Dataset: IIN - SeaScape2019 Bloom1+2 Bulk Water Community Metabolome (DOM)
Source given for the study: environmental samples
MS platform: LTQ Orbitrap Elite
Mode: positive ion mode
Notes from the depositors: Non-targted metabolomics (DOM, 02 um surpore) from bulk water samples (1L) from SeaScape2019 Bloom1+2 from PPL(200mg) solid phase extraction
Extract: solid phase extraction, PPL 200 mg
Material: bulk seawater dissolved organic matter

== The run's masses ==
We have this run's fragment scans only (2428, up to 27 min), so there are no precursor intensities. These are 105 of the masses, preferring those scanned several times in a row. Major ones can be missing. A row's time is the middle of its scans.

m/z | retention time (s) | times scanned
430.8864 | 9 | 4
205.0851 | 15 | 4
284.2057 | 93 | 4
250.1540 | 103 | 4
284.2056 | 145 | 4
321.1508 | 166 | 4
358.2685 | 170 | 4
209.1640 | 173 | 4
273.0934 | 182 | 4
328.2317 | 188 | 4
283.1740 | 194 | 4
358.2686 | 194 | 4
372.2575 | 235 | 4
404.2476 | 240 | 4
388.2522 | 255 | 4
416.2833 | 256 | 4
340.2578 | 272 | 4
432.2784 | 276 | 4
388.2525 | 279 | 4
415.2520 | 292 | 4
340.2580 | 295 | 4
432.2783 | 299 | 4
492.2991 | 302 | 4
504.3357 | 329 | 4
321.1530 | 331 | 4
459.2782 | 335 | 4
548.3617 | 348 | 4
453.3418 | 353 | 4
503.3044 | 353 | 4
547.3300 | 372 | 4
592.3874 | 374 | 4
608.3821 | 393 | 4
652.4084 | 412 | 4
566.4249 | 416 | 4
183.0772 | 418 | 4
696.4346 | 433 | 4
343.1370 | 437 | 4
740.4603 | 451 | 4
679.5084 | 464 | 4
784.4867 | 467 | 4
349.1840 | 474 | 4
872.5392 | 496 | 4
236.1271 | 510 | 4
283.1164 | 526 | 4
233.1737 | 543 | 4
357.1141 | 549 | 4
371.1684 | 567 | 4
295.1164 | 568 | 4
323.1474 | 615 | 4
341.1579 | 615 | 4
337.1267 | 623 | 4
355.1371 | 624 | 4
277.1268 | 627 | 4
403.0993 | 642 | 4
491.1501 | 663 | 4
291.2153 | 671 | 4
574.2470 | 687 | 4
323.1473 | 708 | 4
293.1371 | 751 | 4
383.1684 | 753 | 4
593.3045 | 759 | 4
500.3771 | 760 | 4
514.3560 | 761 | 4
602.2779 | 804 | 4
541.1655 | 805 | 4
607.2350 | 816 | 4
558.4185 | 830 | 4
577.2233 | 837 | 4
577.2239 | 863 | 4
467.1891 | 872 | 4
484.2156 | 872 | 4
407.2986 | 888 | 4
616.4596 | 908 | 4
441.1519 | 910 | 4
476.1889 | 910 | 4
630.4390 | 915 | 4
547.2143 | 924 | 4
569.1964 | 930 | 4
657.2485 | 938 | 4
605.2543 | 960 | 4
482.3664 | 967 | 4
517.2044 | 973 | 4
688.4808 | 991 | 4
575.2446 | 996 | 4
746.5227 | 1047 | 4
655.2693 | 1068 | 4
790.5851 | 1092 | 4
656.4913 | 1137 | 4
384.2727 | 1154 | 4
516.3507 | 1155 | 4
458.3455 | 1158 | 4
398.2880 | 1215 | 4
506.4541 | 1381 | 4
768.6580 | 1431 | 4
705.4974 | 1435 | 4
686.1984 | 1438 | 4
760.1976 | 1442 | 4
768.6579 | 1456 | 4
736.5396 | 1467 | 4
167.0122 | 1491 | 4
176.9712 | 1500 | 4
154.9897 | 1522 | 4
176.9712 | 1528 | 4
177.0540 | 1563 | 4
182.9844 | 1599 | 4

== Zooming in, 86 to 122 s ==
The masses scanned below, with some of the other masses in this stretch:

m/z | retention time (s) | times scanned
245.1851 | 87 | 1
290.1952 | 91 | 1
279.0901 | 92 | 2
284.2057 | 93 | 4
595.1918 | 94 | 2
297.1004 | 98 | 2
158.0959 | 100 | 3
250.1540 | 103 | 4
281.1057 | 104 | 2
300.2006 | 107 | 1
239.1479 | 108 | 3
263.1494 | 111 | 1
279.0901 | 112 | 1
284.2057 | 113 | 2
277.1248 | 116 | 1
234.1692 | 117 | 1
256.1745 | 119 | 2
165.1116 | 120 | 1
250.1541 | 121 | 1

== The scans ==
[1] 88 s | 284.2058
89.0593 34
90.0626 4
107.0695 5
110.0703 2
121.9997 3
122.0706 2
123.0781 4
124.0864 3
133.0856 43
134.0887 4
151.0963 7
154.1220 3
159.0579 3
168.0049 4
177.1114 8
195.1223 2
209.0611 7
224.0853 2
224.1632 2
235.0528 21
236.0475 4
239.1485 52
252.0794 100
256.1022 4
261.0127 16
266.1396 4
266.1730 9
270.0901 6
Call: Tentative composition C12H30NO6+.

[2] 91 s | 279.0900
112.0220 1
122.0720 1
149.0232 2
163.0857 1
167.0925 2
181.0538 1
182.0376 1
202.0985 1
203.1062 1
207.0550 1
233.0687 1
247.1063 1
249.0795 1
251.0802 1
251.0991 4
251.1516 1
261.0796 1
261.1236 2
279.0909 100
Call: Tentative composition C12H15N4O2S+. Another ion of the same compound would help confirm this.

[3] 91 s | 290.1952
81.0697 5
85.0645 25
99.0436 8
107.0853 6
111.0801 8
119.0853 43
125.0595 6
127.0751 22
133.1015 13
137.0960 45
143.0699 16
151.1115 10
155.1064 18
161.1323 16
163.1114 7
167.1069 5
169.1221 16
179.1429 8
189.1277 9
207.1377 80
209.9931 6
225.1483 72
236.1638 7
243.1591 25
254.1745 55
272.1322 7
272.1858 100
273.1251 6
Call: Ion formula C14H28NO5+; adduct and structure open.
Fragment ions:
272.1858 C14H26NO4+ loss of H2O
254.1745 C14H24NO3+ loss of 2 H2O
243.1591 C13H23O4+ loss of CH5NO
236.1638 C14H22NO2+ loss of 3 H2O
225.1483 C13H21O3+
207.1377 C13H19O2+
189.1277 C13H17O+
179.1429 C12H19O+
169.1221 C10H17O2+
163.1114 C11H15O+
161.1323 C12H17+
155.1064 C9H15O2+
151.1115 C10H15O+
143.0699 C7H11O3+
137.0960 C9H13O+
133.1015 C10H13+
127.0751 C7H11O2+
125.0595 C7H9O2+
119.0853 C9H11+
111.0801 C7H11O+
107.0853 C8H11+
99.0436 C5H7O2+
85.0645 C5H9O+
81.0697 C6H9+

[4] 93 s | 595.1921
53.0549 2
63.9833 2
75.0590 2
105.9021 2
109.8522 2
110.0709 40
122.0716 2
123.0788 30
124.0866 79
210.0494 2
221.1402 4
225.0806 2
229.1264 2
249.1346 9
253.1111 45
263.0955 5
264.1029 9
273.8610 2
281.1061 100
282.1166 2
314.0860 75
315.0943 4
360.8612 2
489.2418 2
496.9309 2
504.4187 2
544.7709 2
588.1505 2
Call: By mass alone: 124.0866 C6H10N3+, 110.0709 C5H8N3+.

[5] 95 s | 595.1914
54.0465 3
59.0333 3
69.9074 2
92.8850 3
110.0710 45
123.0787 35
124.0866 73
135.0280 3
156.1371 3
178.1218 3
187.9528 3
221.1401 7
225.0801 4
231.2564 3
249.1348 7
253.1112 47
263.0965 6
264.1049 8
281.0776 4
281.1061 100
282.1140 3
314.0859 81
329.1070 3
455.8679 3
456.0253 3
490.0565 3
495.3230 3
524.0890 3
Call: By mass alone: 124.0866 C6H10N3+, 110.0710 C5H8N3+.

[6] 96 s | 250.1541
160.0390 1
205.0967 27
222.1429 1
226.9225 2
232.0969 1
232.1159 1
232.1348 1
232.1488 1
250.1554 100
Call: Formula candidates: C13H20N3O2+ 0.18. Precursor loses C2H7N to 205.0967.

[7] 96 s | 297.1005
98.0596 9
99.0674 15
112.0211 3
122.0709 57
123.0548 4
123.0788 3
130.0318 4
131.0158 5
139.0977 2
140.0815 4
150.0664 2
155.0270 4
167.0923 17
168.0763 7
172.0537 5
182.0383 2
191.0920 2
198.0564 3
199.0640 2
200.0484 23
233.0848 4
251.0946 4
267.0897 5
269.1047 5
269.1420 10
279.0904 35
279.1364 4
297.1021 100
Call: Tentative composition C12H17N4O3S+.
Fragment ions:
297.1021 C12H17N4O3S+ (precursor)
279.0904 C12H15N4O2S+ loss of H2O
267.0897 C11H15N4O2S+ loss of CH2O
251.0946 C11H15N4OS+ loss of CH2O2
233.0848 C11H13N4S+ loss of CH2O2 + H2O
200.0484 C7H10N3O2S+ loss of C5H7NO
172.0537 C6H10N3OS+
168.0763 C7H10N3O2+
167.0923 C7H11N4O+
155.0270 C6H7N2OS+
140.0815 C6H10N3O+
131.0158 C5H7O2S+
130.0318 C5H8NOS+
123.0548 C6H7N2O+
122.0709 C6H8N3+
112.0211 C5H6NS+
98.0596 C5H8NO+

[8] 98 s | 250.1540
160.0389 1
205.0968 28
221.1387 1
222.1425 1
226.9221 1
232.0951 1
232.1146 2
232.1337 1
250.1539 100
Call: Formula candidates: C13H20N3O2+ 0.20. Precursor loses C2H7N to 205.0968.

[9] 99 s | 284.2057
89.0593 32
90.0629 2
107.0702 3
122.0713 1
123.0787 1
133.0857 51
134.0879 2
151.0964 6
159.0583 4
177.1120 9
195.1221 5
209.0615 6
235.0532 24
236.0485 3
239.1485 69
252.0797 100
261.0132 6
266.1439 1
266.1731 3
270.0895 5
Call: Likely formula C12H26O6 ([M+NH4]+, ion C12H30NO6+).
Fragment ions:
239.1485 C10H23O6+ loss of C2H7N
195.1221 C8H19O5+ loss of C4H11NO
151.0964 C6H15O4+
133.0857 C6H13O3+
89.0593 C4H9O2+

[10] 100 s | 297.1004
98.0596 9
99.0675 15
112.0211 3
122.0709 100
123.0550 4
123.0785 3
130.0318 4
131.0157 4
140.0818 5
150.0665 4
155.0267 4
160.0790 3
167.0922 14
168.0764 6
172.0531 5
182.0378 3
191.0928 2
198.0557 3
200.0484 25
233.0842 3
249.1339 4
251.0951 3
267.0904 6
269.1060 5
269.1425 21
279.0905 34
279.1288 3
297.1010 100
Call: Tentative composition C12H17N4O3S+.
Fragment ions:
297.1010 C12H17N4O3S+ (precursor)
279.0905 C12H15N4O2S+ loss of H2O
269.1060 C11H17N4O2S+ loss of CO
267.0904 C11H15N4O2S+ loss of CH2O
200.0484 C7H10N3O2S+ loss of C5H7NO
172.0531 C6H10N3OS+
168.0764 C7H10N3O2+
167.0922 C7H11N4O+
155.0267 C6H7N2OS+
140.0818 C6H10N3O+
130.0318 C5H8NOS+
122.0709 C6H8N3+
98.0596 C5H8NO+

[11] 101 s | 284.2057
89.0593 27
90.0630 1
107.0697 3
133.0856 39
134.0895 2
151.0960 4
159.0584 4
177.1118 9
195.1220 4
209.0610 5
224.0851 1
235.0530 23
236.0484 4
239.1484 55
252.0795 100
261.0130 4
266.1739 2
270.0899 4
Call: Tentative composition C12H30NO6+.

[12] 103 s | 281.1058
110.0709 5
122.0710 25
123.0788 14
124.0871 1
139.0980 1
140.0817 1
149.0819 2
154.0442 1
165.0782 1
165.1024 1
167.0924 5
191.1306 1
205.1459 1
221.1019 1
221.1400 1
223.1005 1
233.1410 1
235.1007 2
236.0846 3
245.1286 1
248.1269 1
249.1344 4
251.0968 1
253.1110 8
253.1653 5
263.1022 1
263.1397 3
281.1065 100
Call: Formula candidates: C12H17N4O2S+ 0.70. The first would be C12H16N4O2S as [M+H]+. If C12H17N4O2S+: assigned ions: 253.1110 C11H17N4OS+, 249.1344 C12H17N4O2+, 236.0846 C11H14N3OS+, 235.1007 C11H15N4S+, 223.1005 C10H15N4S+, 221.1019 C10H13N4O2+, 167.0924 C7H11N4O+, 149.0819 C7H9N4+, 139.0980 C6H11N4+, 122.0710 C6H8N3+, 110.0709 C5H8N3+. Precursor loses CO to 253.1110, CH3NO to 236.0846.

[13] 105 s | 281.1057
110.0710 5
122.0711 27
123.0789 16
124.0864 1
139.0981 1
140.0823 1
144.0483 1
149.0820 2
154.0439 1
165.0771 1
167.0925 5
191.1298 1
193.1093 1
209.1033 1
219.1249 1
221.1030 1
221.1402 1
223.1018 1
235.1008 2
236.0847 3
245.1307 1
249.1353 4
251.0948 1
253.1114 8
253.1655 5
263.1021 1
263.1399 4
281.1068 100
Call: Formula candidates: C12H17N4O2S+ 0.66. The first would be C12H16N4O2S as [M+H]+. If C12H17N4O2S+: assigned ions: 253.1114 C11H17N4OS+, 236.0847 C11H14N3OS+, 235.1008 C11H15N4S+, 221.1030 C10H13N4O2+, 167.0925 C7H11N4O+, 165.0771 C7H9N4O+, 149.0820 C7H9N4+, 122.0711 C6H8N3+, 110.0710 C5H8N3+. Precursor loses CO to 253.1114, CH3NO to 236.0847.

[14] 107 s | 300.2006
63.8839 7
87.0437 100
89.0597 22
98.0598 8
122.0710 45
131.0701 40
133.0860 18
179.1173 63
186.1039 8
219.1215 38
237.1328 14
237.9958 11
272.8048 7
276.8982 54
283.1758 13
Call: Tentatively Hexaethylene glycol, OCCOCCOCCOCCOCCOCCO (C12H26O7, [M+NH4]+). The call may need more than this one scan.
Fragment ions:
237.1328 C10H21O6+
219.1215 C10H19O5+
133.0860 C6H13O3+
131.0701 C6H11O3+
89.0597 C4H9O2+
87.0437 C4H7O2+
Chance of each structure for C12H26O7 [M+NH4]+:
55% Hexaethylene glycol, OCCOCCOCCOCCOCCOCCO
45% not listed

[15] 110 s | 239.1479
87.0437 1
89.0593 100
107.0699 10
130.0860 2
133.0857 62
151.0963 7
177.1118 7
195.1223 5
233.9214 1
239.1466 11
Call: Ion formula C10H23O6+; adduct and structure open. Class: Organooxygen compounds. May be an in-source fragment.
Fragment ions:
239.1466 C10H23O6+ (precursor)
195.1223 C8H19O5+ loss of C2H4O
177.1118 C8H17O4+ loss of C2H6O2
151.0963 C6H15O4+ loss of C4H8O2
133.0857 C6H13O3+
107.0699 C4H11O3+
89.0593 C4H9O2+

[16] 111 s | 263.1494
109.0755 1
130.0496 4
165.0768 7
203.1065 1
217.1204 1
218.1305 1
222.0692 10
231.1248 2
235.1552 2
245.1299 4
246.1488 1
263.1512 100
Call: Precursor loses CO to 235.1552, CH4O to 231.1248. By mass alone: 109.0755 C6H9N2+.

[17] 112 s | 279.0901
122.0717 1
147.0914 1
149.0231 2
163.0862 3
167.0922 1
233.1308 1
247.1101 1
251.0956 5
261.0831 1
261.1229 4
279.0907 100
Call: Precursor loses CO to 251.0956. By mass alone: 167.0922 C7H11N4O+, 147.0914 C9H11N2+.

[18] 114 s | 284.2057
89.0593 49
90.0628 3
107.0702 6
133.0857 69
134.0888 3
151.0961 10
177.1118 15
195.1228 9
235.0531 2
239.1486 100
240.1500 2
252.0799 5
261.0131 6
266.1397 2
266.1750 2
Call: Tentatively 3,6,9,12,15-Pentaoxaheptadecan-1-ol, CCOCCOCCOCCOCCOCCO (C12H26O6, [M+NH4]+).
Fragment ions:
239.1486 C10H23O6+ loss of C2H7N
195.1228 C8H19O5+ loss of C4H11NO
151.0961 C6H15O4+
133.0857 C6H13O3+
107.0702 C4H11O3+
89.0593 C4H9O2+
Chance of each structure for C12H26O6 [M+NH4]+:
55% 3,6,9,12,15-Pentaoxaheptadecan-1-ol, CCOCCOCCOCCOCCOCCO
45% not listed

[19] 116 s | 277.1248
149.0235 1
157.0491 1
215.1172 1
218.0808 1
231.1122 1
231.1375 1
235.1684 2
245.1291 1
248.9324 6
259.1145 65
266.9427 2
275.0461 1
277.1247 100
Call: Formula candidates: C16H21O2S+ 0.18. Precursor loses H2O to 259.1145.

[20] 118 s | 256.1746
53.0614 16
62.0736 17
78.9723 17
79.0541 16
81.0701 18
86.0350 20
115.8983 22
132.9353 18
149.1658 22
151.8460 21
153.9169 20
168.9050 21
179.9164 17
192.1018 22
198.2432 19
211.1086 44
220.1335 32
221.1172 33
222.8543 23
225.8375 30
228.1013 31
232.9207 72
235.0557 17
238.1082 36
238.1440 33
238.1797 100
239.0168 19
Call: By mass alone: 81.0701 C6H9+, 79.0541 C6H7+.

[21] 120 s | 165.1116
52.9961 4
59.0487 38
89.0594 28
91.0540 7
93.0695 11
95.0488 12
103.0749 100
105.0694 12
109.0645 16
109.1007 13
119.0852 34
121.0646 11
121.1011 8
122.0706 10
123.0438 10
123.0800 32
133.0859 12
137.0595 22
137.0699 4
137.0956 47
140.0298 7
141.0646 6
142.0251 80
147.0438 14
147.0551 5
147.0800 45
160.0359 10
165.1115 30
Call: Tentatively Triethylene glycol monomethyl ether, COCCOCCOCCO (C7H16O4, [M+H]+).

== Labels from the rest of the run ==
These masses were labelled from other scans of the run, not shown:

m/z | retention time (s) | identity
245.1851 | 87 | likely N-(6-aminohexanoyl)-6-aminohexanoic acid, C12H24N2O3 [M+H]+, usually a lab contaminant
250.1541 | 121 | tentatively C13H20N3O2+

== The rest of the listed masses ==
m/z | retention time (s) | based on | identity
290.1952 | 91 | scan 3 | C14H28NO5+
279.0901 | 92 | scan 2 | tentatively C12H15N4O2S+
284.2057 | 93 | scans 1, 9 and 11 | probably C12H26O6 [M+NH4]+, in a PEG-type series, so probably a contaminant
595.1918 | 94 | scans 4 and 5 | unlabelled
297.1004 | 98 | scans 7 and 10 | tentatively C12H17N4O3S+
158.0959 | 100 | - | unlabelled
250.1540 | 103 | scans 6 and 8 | unlabelled
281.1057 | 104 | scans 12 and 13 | unlabelled
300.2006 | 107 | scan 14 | tentatively Hexaethylene glycol, C12H26O7 [M+NH4]+, usually a lab contaminant
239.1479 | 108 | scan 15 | C10H23O6+, in a PEG-type series, so probably a contaminant
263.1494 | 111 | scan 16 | unlabelled
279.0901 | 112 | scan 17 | unlabelled
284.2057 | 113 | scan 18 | tentatively 3,6,9,12,15-Pentaoxaheptadecan-1-ol, C12H26O6 [M+NH4]+, usually a lab contaminant
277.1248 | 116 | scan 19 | unlabelled
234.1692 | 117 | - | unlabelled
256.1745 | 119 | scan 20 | unlabelled
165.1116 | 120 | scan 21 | tentatively Triethylene glycol monomethyl ether, C7H16O4 [M+H]+, usually a lab contaminant